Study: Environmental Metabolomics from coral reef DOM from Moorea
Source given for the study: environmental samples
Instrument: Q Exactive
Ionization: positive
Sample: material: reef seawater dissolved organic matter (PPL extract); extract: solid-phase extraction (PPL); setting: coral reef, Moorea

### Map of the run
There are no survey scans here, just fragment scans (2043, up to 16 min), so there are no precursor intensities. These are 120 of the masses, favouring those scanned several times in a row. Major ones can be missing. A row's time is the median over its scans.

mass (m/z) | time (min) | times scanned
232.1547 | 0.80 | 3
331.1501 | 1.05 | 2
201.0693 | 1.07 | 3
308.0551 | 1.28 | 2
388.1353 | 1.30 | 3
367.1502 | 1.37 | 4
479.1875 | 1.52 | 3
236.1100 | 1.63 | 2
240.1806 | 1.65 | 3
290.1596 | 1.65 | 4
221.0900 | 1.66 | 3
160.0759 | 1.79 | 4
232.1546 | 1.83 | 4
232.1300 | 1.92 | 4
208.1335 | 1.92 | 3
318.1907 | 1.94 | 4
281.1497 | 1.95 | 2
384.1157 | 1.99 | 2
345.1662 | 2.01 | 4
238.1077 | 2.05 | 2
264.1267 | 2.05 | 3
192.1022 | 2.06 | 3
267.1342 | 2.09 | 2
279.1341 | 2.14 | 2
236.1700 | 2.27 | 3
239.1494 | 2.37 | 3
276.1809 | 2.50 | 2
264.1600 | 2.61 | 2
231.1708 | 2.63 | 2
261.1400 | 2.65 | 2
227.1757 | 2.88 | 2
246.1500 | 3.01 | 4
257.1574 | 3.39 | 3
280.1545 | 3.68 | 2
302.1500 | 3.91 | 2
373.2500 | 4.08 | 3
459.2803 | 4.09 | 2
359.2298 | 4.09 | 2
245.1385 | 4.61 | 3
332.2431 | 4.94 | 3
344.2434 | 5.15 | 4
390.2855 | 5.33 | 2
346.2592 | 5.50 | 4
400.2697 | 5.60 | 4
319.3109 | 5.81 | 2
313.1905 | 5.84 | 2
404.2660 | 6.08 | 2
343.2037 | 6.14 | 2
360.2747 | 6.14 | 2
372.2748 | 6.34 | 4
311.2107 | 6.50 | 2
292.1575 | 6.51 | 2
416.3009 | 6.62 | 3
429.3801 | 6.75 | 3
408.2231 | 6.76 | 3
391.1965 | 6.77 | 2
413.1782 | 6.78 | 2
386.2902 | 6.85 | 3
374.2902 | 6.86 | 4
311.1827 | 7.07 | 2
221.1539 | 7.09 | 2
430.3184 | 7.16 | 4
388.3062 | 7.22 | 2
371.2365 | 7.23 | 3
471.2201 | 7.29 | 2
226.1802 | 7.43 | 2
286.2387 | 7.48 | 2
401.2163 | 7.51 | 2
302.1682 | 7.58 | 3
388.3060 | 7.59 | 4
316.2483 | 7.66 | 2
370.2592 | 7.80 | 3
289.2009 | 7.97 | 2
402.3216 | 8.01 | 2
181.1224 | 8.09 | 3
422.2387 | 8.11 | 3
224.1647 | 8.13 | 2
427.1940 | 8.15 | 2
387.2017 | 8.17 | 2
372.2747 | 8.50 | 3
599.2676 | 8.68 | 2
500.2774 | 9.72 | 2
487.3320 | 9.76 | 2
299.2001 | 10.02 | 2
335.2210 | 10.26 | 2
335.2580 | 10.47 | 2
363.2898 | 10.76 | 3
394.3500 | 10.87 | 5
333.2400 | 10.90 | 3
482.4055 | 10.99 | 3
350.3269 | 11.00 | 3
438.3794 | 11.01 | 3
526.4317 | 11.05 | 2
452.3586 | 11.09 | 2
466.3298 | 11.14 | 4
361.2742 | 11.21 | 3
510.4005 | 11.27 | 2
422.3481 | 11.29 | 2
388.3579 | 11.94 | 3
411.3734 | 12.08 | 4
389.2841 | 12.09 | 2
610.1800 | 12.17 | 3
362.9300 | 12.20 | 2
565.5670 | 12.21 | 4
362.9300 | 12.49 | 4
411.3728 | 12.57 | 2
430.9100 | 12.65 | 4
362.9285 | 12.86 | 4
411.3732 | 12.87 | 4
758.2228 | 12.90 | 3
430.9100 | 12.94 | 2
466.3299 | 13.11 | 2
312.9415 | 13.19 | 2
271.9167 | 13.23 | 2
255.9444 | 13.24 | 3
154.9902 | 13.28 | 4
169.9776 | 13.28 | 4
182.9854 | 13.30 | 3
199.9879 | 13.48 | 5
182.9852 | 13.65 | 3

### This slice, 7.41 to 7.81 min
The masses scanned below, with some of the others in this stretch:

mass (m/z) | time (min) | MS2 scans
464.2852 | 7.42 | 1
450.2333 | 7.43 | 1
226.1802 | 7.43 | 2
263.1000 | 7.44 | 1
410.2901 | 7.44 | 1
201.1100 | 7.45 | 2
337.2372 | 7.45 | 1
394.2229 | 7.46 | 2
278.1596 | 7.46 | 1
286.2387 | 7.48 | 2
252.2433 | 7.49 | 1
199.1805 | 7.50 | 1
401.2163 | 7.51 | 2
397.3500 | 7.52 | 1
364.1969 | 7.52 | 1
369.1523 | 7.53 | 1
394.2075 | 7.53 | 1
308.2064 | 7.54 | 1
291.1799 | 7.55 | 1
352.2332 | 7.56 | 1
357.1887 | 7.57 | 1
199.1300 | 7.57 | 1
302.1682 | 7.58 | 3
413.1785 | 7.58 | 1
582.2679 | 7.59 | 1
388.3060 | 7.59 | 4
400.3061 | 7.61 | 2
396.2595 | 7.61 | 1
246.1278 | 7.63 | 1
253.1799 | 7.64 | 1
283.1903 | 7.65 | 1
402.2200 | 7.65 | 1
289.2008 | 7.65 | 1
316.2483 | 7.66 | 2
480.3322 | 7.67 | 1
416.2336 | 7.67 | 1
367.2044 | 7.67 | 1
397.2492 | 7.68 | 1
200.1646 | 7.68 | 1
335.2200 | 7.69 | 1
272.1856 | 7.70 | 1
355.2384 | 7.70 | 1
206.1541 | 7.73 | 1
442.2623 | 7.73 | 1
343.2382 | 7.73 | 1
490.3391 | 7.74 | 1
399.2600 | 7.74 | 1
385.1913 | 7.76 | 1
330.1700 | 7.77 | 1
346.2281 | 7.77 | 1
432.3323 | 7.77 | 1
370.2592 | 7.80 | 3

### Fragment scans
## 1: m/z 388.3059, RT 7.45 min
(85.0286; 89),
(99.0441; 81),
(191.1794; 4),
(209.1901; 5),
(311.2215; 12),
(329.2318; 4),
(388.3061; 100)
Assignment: Level 3: CAR 14:0;O | C21H41NO5 | [M+H]+. Only the carbons, unsaturation and extra oxygens of the chain are known.
Annotated peaks: 85.0286 = C4H5O2+ | 99.0441 = C5H7O2+ | 191.1794 = C14H23+ | 209.1901 = C14H25O+ | 311.2215 = C18H31O4+ | 329.2318 = C18H33O5+ | 388.3061 = precursor

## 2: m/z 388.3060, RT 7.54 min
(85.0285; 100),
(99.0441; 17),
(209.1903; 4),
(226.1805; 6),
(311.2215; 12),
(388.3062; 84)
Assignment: [M+H]+ of CAR 14:0;O, C21H41NO5 (rule-based lipid annotation). Only the carbons, unsaturation and extra oxygens of the chain are known.
Annotated peaks: 85.0285 = C4H5O2+ | 99.0441 = C5H7O2+ | 209.1903 = C14H25O+ | 226.1805 = C13H24NO2+ | 311.2215 = C18H31O4+ | 388.3062 = precursor

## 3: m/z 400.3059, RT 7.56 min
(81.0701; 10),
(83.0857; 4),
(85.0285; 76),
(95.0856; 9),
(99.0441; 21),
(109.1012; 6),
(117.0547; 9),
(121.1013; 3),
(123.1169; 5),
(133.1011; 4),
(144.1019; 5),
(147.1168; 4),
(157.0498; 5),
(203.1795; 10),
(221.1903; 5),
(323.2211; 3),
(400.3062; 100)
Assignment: Fragments are those of a acylcarnitine. Mass fits CAR 15:1;O, C22H41NO5, as [M+H]+. Only the carbons, unsaturation and extra oxygens of the chain are known.
Annotated peaks: 81.0701 = C6H9+ | 83.0857 = C6H11+ | 85.0285 = C4H5O2+ | 95.0856 = C7H11+ | 99.0441 = C5H7O2+ | 109.1012 = C8H13+ | 117.0547 = C5H9O3+ | 121.1013 = C9H13+ | 123.1169 = C9H15+ | 133.1011 = C10H13+ | 144.1019 = C7H14NO2+ | 147.1168 = C11H15+ | 157.0498 = C7H9O4+ | 203.1795 = C15H23+ | 221.1903 = C15H25O+ | 323.2211 = C19H31O4+ | 400.3062 = precursor

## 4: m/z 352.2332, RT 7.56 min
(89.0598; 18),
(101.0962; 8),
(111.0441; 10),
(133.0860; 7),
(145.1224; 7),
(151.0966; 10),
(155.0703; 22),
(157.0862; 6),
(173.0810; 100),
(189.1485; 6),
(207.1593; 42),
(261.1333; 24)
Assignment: [M+NH4]+ of C16H30O7; best candidate, uncertain: 6-[2-[2-(2-butoxyethoxy)ethoxy]ethoxy]-6-oxohexanoic acid, CCCCOCCOCCOCCOC(=O)CCCCC(=O)O.
Annotated peaks: 89.0598 = C4H9O2+ | 101.0962 = C6H13O+ | 111.0441 = C6H7O2+ | 133.0860 = C6H13O3+ | 145.1224 = C8H17O2+ | 151.0966 = C6H15O4+ | 155.0703 = C8H11O3+ | 157.0862 = C8H13O3+ | 173.0810 = C8H13O4+ | 189.1485 = C10H21O3+ | 207.1593 = C10H23O4+
Possible structures for C16H30O7 [M+NH4]+ (probability): 6-[2-[2-(2-butoxyethoxy)ethoxy]ethoxy]-6-oxohexanoic acid, CCCCOCCOCCOCCOC(=O)CCCCC(=O)O (56%) | other (44%)

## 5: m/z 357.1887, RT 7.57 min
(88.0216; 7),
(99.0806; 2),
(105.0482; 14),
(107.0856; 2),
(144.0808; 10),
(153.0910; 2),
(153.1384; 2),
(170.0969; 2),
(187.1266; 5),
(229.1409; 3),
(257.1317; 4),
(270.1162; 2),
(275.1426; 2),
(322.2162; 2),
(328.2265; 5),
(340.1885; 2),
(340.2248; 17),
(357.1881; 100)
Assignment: Appears at about the same time as scan 4, and together they fit one molecule, C16H30O7, as [M+NH4]+ there and [M+Na]+ here. That would make the ion C16H30NaO7+.

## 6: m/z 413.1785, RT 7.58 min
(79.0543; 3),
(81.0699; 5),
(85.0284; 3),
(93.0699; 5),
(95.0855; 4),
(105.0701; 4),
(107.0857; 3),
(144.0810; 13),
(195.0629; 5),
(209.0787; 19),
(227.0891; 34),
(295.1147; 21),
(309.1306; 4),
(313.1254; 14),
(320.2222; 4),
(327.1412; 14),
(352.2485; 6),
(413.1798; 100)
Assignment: Likely formula C18H30O9 ([M+Na]+, ion C18H30NaO9+).
Annotated peaks: 79.0543 = C6H7+ | 81.0699 = C6H9+ | 85.0284 = C4H5O2+ | 93.0699 = C7H9+ | 95.0855 = C7H11+ | 105.0701 = C8H9+ | 107.0857 = C8H11+ | 195.0629 = C8H12NaO4+ | 209.0787 = C9H14NaO4+ | 227.0891 = C9H16NaO5+ | 295.1147 = C13H20NaO6+ | 309.1306 = C14H22NaO6+ | 313.1254 = C13H22NaO7+ | 327.1412 = C14H24NaO7+ | 413.1798 = precursor

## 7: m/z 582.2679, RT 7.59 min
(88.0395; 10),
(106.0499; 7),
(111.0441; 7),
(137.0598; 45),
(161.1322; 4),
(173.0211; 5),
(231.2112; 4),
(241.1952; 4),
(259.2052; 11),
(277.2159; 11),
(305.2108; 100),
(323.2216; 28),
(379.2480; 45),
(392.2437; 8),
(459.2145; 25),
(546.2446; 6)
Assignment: Ranked ion formulas (unconfirmed): C25H45NO12P+, score 0.73; C30H41NNaO9+, score 0.19. If right, neutral C25H44NO12P, [M+H]+. Assuming C25H45NO12P+: assigned product ions: 546.2446 C25H41NO10P+, 459.2145 C22H36O8P+, 392.2437 C22H34NO5+, 379.2480 C22H35O5+, 323.2216 C19H31O4+, 305.2108 C19H29O3+, 277.2159 C18H29O2+, 259.2052 C18H27O+, 241.1952 C18H25+, 231.2112 C17H27+, 173.0211 C3H10O6P+, 161.1322 C12H17+, 137.0598 C8H9O2+, 111.0441 C6H7O2+, 106.0499 C3H8NO3+, 88.0395 C3H6NO2+.

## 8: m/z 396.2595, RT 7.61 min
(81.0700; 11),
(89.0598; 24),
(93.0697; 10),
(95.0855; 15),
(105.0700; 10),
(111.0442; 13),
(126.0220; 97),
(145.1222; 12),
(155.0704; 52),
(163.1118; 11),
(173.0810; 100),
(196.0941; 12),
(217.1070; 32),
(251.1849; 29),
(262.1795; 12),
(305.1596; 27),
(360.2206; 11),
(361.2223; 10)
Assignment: Best ion formula, uncertain: C18H38NO8+.
Annotated peaks: 81.0700 = C6H9+ | 89.0598 = C4H9O2+ | 93.0697 = C7H9+ | 95.0855 = C7H11+ | 105.0700 = C8H9+ | 111.0442 = C6H7O2+ | 145.1222 = C8H17O2+ | 155.0704 = C8H11O3+ | 163.1118 = C11H15O+ | 173.0810 = C8H13O4+ | 217.1070 = C10H17O5+ | 251.1849 = C12H27O5+ | 262.1795 = C16H24NO2+ | 361.2223 = C18H33O7+

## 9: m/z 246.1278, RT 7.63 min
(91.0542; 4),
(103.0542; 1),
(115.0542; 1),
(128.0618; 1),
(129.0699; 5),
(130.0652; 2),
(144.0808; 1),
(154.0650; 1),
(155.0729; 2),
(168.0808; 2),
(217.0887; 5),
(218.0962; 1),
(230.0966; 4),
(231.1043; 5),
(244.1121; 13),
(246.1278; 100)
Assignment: Likely formula C18H15N ([M+H]+, ion C18H16N+).
Annotated peaks: 91.0542 = C7H7+ | 103.0542 = C8H7+ | 115.0542 = C9H7+ | 129.0699 = C10H9+ | 130.0652 = C9H8N+ | 144.0808 = C10H10N+ | 154.0650 = C11H8N+ | 155.0729 = C11H9N+• | 168.0808 = C12H10N+ | 217.0887 = C16H11N+• | 218.0962 = C16H12N+ | 230.0966 = C17H12N+ | 231.1043 = C17H13N+• | 246.1278 = precursor
Possible structures for C18H15N [M+H]+ (probability): 1-phenyl-4,9-dihydro-3H-carbazole, C1=C(c2ccccc2)c2[nH]c3ccccc3c2CC1 (16%) | 2-phenyl-4,9-dihydro-3H-carbazole, C1=C(c2ccccc2)CCc2c1[nH]c1ccccc21 (4%) | 3-phenyl-2,9-dihydro-1H-carbazole, C1=C(c2ccccc2)CCc2[nH]c3ccccc3c21 (4%) | other (76%)

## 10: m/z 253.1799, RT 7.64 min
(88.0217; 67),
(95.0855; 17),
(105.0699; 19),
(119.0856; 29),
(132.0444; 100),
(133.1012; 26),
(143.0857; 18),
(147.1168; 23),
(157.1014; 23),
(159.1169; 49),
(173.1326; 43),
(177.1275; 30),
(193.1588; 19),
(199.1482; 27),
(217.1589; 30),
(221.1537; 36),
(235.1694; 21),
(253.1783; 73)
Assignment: Neutral losses: H2O to 235.1694, CH4O to 221.1537, 2 H2O to 217.1589, 3 H2O to 199.1482. Small ions: 147.1168 C11H15+, 133.1012 C10H13+, 119.0856 C9H11+, 105.0699 C8H9+, 95.0855 C7H11+.

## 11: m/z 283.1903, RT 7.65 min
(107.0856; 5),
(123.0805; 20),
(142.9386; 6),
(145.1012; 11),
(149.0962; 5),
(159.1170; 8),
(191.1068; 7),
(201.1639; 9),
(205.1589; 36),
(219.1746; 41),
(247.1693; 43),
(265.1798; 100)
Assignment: Likely formula C16H26O4 ([M+H]+, ion C16H27O4+).
Annotated peaks: 107.0856 = C8H11+ | 123.0805 = C8H11O+ | 145.1012 = C11H13+ | 149.0962 = C10H13O+ | 201.1639 = C15H21+ | 205.1589 = C14H21O+ | 219.1746 = C15H23O+ | 247.1693 = C16H23O2+ | 265.1798 = C16H25O3+

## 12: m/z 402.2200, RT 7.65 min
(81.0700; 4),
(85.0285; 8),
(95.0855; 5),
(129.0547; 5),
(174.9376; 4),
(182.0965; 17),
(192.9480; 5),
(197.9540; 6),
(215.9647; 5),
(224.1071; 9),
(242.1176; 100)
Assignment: Small ions: 129.0547 C6H9O3+, 85.0285 C4H5O2+.

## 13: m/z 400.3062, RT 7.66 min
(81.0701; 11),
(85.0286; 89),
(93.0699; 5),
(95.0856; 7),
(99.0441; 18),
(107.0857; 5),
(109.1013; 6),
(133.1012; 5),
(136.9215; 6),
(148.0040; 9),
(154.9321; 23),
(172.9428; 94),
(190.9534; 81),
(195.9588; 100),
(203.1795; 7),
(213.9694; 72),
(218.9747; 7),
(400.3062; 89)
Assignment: Level 3: CAR 15:1;O | C22H41NO5 | [M+H]+.
Annotated peaks: 81.0701 = C6H9+ | 85.0286 = C4H5O2+ | 93.0699 = C7H9+ | 95.0856 = C7H11+ | 99.0441 = C5H7O2+ | 107.0857 = C8H11+ | 109.1013 = C8H13+ | 133.1012 = C10H13+ | 203.1795 = C15H23+ | 400.3062 = precursor

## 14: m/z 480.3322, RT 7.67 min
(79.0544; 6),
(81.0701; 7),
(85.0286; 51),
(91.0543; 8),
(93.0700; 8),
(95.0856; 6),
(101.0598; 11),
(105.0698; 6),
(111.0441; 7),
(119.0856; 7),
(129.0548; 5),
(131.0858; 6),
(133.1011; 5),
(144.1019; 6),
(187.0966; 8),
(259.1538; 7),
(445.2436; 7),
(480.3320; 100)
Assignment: CAR 20:4;O2, C27H45NO6, [M+H]+; acylcarnitine by its class-specific fragments.
Annotated peaks: 79.0544 = C6H7+ | 81.0701 = C6H9+ | 85.0286 = C4H5O2+ | 91.0543 = C7H7+ | 93.0700 = C7H9+ | 95.0856 = C7H11+ | 101.0598 = C5H9O2+ | 105.0698 = C8H9+ | 111.0441 = C6H7O2+ | 119.0856 = C9H11+ | 129.0548 = C6H9O3+ | 131.0858 = C10H11+ | 133.1011 = C10H13+ | 144.1019 = C7H14NO2+ | 187.0966 = C9H15O4+ | 259.1538 = C13H23O5+ | 480.3320 = precursor

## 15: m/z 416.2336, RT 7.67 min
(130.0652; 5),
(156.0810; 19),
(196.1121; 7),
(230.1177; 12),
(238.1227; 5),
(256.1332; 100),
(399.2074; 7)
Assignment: Likely formula C26H29N3O2 ([M+H]+, ion C26H30N3O2+).
Annotated peaks: 130.0652 = C9H8N+ | 156.0810 = C11H10N+ | 196.1121 = C14H14N+ | 230.1177 = C14H16NO2+ | 238.1227 = C16H16NO+ | 256.1332 = C16H18NO2+ | 399.2074 = C26H27N2O2+

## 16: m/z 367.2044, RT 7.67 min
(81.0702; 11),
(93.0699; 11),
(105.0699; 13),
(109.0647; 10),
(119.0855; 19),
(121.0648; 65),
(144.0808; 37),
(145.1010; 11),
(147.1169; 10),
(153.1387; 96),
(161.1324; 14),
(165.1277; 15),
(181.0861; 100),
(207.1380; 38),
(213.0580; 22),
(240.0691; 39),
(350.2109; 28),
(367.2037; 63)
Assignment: Small ions: 165.1277 C11H17O+, 161.1324 C12H17+, 153.1387 C9H17N2+, 147.1169 C11H15+, 145.1010 C11H13+, 144.0808 C10H10N+, 121.0648 C8H9O+, 119.0855 C9H11+, 109.0647 C7H9O+, 105.0699 C8H9+, 93.0699 C7H9+, 81.0702 C6H9+. Ranked ion formulas (unconfirmed): C19H31N2O3S+, score 0.20.

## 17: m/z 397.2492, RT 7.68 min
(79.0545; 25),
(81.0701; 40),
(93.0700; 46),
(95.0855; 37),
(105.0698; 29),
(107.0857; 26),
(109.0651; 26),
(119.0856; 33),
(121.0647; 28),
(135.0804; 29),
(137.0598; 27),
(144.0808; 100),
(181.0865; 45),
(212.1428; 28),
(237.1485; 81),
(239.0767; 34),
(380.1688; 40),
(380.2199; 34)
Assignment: Ion C24H33N2O3+; neutral C24H32N2O3, RDBE 10; structure open.
Annotated peaks: 79.0545 = C6H7+ | 81.0701 = C6H9+ | 93.0700 = C7H9+ | 95.0855 = C7H11+ | 105.0698 = C8H9+ | 107.0857 = C8H11+ | 109.0651 = C7H9O+ | 119.0856 = C9H11+ | 121.0647 = C8H9O+ | 135.0804 = C9H11O+ | 137.0598 = C8H9O2+ | 144.0808 = C10H10N+ | 181.0865 = C10H13O3+ | 212.1428 = C15H18N+ | 237.1485 = C14H21O3+

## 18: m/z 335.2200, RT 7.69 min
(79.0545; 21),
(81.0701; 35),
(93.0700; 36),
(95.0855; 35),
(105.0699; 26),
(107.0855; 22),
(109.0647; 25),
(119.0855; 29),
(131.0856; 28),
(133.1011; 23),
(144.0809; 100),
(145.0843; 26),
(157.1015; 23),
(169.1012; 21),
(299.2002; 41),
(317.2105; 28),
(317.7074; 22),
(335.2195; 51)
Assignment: Neutral losses: H2O to 317.2105. Small ions: 157.1015 C12H13+, 144.0809 C10H10N+, 133.1011 C10H13+, 131.0856 C10H11+, 119.0855 C9H11+, 107.0855 C8H11+, 105.0699 C8H9+, 95.0855 C7H11+, 93.0700 C7H9+, 81.0701 C6H9+, 79.0545 C6H7+.

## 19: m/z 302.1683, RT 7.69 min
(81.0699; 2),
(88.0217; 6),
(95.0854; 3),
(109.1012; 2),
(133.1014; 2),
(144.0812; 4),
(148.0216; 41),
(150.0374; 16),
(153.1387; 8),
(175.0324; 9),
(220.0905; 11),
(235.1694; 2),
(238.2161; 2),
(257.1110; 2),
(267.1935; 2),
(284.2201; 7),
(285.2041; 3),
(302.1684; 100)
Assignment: Small ions: 144.0812 C10H10N+, 133.1014 C10H13+, 109.1012 C8H13+, 95.0854 C7H11+, 81.0699 C6H9+. Ranked ion formulas (unconfirmed): C17H24N3S+, score 0.43.

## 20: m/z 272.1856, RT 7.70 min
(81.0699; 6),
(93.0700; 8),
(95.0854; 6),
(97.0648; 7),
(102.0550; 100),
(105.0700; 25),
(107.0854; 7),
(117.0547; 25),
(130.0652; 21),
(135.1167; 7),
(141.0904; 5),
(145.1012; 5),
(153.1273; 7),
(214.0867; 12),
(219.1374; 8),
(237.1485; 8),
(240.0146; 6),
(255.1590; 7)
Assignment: Ion formula C14H26NO4+; adduct and structure open.
Annotated peaks: 81.0699 = C6H9+ | 93.0700 = C7H9+ | 95.0854 = C7H11+ | 97.0648 = C6H9O+ | 102.0550 = C4H8NO2+ | 105.0700 = C8H9+ | 107.0854 = C8H11+ | 117.0547 = C5H9O3+ | 130.0652 = C9H8N+ | 135.1167 = C10H15+ | 141.0904 = C8H13O2+ | 145.1012 = C11H13+ | 153.1273 = C10H17O+ | 219.1374 = C14H19O2+ | 237.1485 = C14H21O3+ | 255.1590 = C14H23O4+

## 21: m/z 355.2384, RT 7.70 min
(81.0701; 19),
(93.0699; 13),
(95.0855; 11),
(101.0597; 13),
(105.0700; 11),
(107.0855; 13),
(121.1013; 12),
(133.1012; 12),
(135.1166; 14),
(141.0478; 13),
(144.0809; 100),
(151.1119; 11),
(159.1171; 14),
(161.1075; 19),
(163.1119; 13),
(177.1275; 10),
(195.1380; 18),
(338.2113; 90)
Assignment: Ion formula C22H31N2O2+; adduct and structure open.
Annotated peaks: 81.0701 = C6H9+ | 93.0699 = C7H9+ | 95.0855 = C7H11+ | 101.0597 = C5H9O2+ | 105.0700 = C8H9+ | 107.0855 = C8H11+ | 121.1013 = C9H13+ | 133.1012 = C10H13+ | 135.1166 = C10H15+ | 144.0809 = C10H10N+ | 151.1119 = C10H15O+ | 159.1171 = C12H15+ | 161.1075 = C10H13N2+ | 163.1119 = C11H15O+ | 177.1275 = C12H17O+ | 195.1380 = C12H19O2+ | 338.2113 = C22H28NO2+

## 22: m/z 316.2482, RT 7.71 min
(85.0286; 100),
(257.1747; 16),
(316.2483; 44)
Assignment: [M+H]+ of CAR 10:0, C17H33NO4 (rule-based lipid annotation).
Annotated peaks: 85.0286 = C4H5O2+ | 257.1747 = C14H25O4+ | 316.2483 = precursor

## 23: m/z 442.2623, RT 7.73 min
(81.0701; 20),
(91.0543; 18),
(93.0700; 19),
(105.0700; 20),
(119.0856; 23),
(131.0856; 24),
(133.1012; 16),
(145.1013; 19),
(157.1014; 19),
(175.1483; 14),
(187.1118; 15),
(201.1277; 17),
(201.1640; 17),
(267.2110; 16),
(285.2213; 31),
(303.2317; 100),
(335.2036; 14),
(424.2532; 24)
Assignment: Best ion formula, uncertain: C23H40NO5S+.
Annotated peaks: 81.0701 = C6H9+ | 91.0543 = C7H7+ | 93.0700 = C7H9+ | 105.0700 = C8H9+ | 119.0856 = C9H11+ | 131.0856 = C10H11+ | 133.1012 = C10H13+ | 145.1013 = C11H13+ | 157.1014 = C12H13+ | 175.1483 = C13H19+ | 187.1118 = C13H15O+ | 201.1277 = C14H17O+ | 201.1640 = C15H21+ | 267.2110 = C20H27+ | 285.2213 = C20H29O+ | 303.2317 = C20H31O2+ | 335.2036 = C20H31O2S+ | 424.2532 = C23H38NO4S+

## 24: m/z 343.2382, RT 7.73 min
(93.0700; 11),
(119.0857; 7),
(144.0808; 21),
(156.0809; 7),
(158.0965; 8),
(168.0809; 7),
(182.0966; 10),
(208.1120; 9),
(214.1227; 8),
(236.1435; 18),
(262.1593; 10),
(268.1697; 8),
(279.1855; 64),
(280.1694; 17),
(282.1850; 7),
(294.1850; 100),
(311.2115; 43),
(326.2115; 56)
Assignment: Ion formula C21H31N2O2+; adduct and structure open.
Annotated peaks: 93.0700 = C7H9+ | 119.0857 = C9H11+ | 144.0808 = C10H10N+ | 156.0809 = C11H10N+ | 158.0965 = C11H12N+ | 168.0809 = C12H10N+ | 182.0966 = C13H12N+ | 214.1227 = C14H16NO+ | 262.1593 = C19H20N+ | 268.1697 = C18H22NO+ | 279.1855 = C19H23N2+ | 280.1694 = C19H22NO+ | 282.1850 = C19H24NO+ | 294.1850 = C20H24NO+ | 311.2115 = C20H27N2O+ | 326.2115 = C21H28NO2+

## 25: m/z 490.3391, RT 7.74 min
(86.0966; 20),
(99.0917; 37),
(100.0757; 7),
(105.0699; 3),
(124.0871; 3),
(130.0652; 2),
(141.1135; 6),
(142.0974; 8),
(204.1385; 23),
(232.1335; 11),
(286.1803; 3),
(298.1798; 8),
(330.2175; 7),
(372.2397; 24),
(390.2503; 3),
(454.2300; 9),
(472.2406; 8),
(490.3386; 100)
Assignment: Likely formula C26H43N5O4 ([M+H]+, ion C26H44N5O4+). Class: Carboxylic acids and derivatives.
Annotated peaks: 86.0966 = C5H12N+ | 99.0917 = C5H11N2+ | 100.0757 = C5H10NO+ | 105.0699 = C8H9+ | 124.0871 = C6H10N3+ | 130.0652 = C9H8N+ | 141.1135 = C6H13N4+ | 142.0974 = C6H12N3O+ | 204.1385 = C13H18NO+ | 232.1335 = C14H18NO2+ | 286.1803 = C18H24NO2+ | 298.1798 = C19H24NO2+ | 330.2175 = C19H28N3O2+ | 372.2397 = C20H30N5O2+ | 390.2503 = C20H32N5O3+ | 490.3386 = precursor

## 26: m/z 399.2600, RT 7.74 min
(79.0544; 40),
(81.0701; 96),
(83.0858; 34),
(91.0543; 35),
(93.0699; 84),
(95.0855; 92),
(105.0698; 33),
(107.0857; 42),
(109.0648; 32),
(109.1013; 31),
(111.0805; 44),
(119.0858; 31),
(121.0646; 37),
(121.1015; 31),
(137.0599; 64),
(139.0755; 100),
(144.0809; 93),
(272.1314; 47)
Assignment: Small ions: 144.0809 C10H10N+, 121.1015 C9H13+, 119.0858 C9H11+, 111.0805 C7H11O+, 109.1013 C8H13+, 109.0648 C7H9O+, 107.0857 C8H11+, 105.0698 C8H9+, 95.0855 C7H11+, 93.0699 C7H9+, 91.0543 C7H7+, 83.0858 C6H11+, 81.0701 C6H9+, 79.0544 C6H7+. Often a marker: 91.0543 (benzyl or tropylium); isomers are possible. Ranked ion formulas (unconfirmed): C19H35N4O5+, score 0.32.

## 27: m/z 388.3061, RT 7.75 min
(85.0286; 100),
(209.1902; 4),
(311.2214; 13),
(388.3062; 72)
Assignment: Lipid: CAR 14:0;O (C21H41NO5, [M+H]+). The places of the oxygens and of any double bond are not determined.
Annotated peaks: 85.0286 = C4H5O2+ | 209.1902 = C14H25O+ | 311.2214 = C18H31O4+ | 388.3062 = precursor

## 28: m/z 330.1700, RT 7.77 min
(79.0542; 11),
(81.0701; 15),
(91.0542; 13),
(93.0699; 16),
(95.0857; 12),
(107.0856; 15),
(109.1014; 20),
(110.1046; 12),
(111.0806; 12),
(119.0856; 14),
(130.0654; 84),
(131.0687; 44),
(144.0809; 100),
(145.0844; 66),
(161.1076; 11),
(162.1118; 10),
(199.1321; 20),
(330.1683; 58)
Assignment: Small ions: 161.1076 C10H13N2+, 144.0809 C10H10N+, 130.0654 C9H8N+, 119.0856 C9H11+, 111.0806 C7H11O+, 109.1014 C8H13+, 107.0856 C8H11+, 95.0857 C7H11+, 93.0699 C7H9+, 91.0542 C7H7+, 81.0701 C6H9+, 79.0542 C6H7+. Often a marker: 130.0654 (indole methylene); isomers are possible.

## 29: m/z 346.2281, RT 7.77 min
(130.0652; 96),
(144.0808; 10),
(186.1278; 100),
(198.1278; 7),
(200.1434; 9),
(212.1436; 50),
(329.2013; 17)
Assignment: Best ion formula, uncertain: C23H28N3+.
Annotated peaks: 130.0652 = C9H8N+ | 144.0808 = C10H10N+ | 186.1278 = C13H16N+ | 198.1278 = C14H16N+ | 200.1434 = C14H18N+ | 212.1436 = C15H18N+ | 329.2013 = C23H25N2+

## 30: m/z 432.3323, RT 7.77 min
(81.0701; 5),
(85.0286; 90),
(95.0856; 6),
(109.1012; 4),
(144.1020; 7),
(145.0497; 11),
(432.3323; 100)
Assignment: acylcarnitine; CAR 16:0;O2; C23H45NO6; [M+H]+. The places of the oxygens and of any double bond are not determined.
Annotated peaks: 81.0701 = C6H9+ | 85.0286 = C4H5O2+ | 95.0856 = C7H11+ | 109.1012 = C8H13+ | 144.1020 = C7H14NO2+ | 145.0497 = C6H9O4+ | 432.3323 = precursor

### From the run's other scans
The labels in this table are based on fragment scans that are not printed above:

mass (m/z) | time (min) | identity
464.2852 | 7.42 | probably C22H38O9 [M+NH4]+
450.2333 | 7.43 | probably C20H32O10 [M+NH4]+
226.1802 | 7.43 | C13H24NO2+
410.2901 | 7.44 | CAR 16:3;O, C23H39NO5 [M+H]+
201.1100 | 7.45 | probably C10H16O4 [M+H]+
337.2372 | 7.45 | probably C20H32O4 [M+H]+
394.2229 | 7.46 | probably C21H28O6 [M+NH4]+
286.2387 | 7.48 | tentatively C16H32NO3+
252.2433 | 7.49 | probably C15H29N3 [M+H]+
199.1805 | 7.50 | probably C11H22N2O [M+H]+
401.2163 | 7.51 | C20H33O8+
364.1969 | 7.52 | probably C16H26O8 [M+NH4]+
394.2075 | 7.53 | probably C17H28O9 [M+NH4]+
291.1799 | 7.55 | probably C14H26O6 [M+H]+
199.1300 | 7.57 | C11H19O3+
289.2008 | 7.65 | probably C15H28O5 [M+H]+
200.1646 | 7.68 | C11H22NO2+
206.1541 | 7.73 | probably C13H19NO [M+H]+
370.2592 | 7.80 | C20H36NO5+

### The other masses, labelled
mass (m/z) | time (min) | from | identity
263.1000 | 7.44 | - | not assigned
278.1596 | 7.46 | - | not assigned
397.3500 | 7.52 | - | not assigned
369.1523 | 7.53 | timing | probably [M+Na]+ of the molecule that gives 364.1969 (C16H26O8)
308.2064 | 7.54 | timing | probably [M+NH4]+ of the molecule that gives 291.1799 (C14H26O6)
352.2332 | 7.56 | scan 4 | tentatively 6-[2-[2-(2-butoxyethoxy)ethoxy]ethoxy]-6-oxohexanoic acid, C16H30O7 [M+NH4]+, usually a lab contaminant
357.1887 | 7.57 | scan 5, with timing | probably [M+Na]+ of the molecule that gives 352.2332 (C16H30O7), usually a lab contaminant
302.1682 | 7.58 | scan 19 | not assigned
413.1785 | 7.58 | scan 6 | probably C18H30O9 [M+Na]+
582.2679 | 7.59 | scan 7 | not assigned
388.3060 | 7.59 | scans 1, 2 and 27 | CAR 14:0;O, C21H41NO5 [M+H]+
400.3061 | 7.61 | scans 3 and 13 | CAR 15:1;O, C22H41NO5 [M+H]+
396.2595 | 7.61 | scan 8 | tentatively C18H38NO8+
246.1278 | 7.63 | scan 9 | probably C18H15N [M+H]+
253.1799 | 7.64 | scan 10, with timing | probably [M+H-2H2O]+ of the molecule that gives 289.2008 (C15H28O5)
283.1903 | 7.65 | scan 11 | probably C16H26O4 [M+H]+
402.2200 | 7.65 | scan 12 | not assigned
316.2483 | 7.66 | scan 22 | CAR 10:0, C17H33NO4 [M+H]+
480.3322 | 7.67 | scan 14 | CAR 20:4;O2, C27H45NO6 [M+H]+
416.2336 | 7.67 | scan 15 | probably C26H29N3O2 [M+H]+
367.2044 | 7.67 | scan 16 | not assigned
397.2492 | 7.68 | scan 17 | C24H33N2O3+
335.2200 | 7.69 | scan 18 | not assigned
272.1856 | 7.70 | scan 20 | C14H26NO4+
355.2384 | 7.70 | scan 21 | C22H31N2O2+
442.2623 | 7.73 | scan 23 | tentatively C23H40NO5S+
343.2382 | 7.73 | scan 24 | C21H31N2O2+
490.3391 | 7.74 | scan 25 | probably C26H43N5O4 [M+H]+
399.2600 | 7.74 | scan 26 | not assigned
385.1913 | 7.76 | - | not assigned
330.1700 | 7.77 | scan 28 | not assigned
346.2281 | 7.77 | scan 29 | tentatively C23H28N3+
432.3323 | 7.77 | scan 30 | CAR 16:0;O2, C23H45NO6 [M+H]+

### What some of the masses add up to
- At 7.52 min, 2 masses probably come from one molecule, C16H26O8: 364.1969 [M+NH4]+ and 369.1523 [M+Na]+.
- At 7.55 min, 2 masses probably come from one molecule, C14H26O6: 291.1799 [M+H]+ and 308.2064 [M+NH4]+.
- At 7.56 min, 2 masses probably come from one molecule, tentatively 6-[2-[2-(2-butoxyethoxy)ethoxy]ethoxy]-6-oxohexanoic acid (C16H30O7), usually a lab contaminant: 352.2332 [M+NH4]+ and 357.1887 [M+Na]+.
- At 7.65 min, 2 masses probably come from one molecule, C15H28O5: 289.2008 [M+H]+ and 253.1799 [M+H-2H2O]+.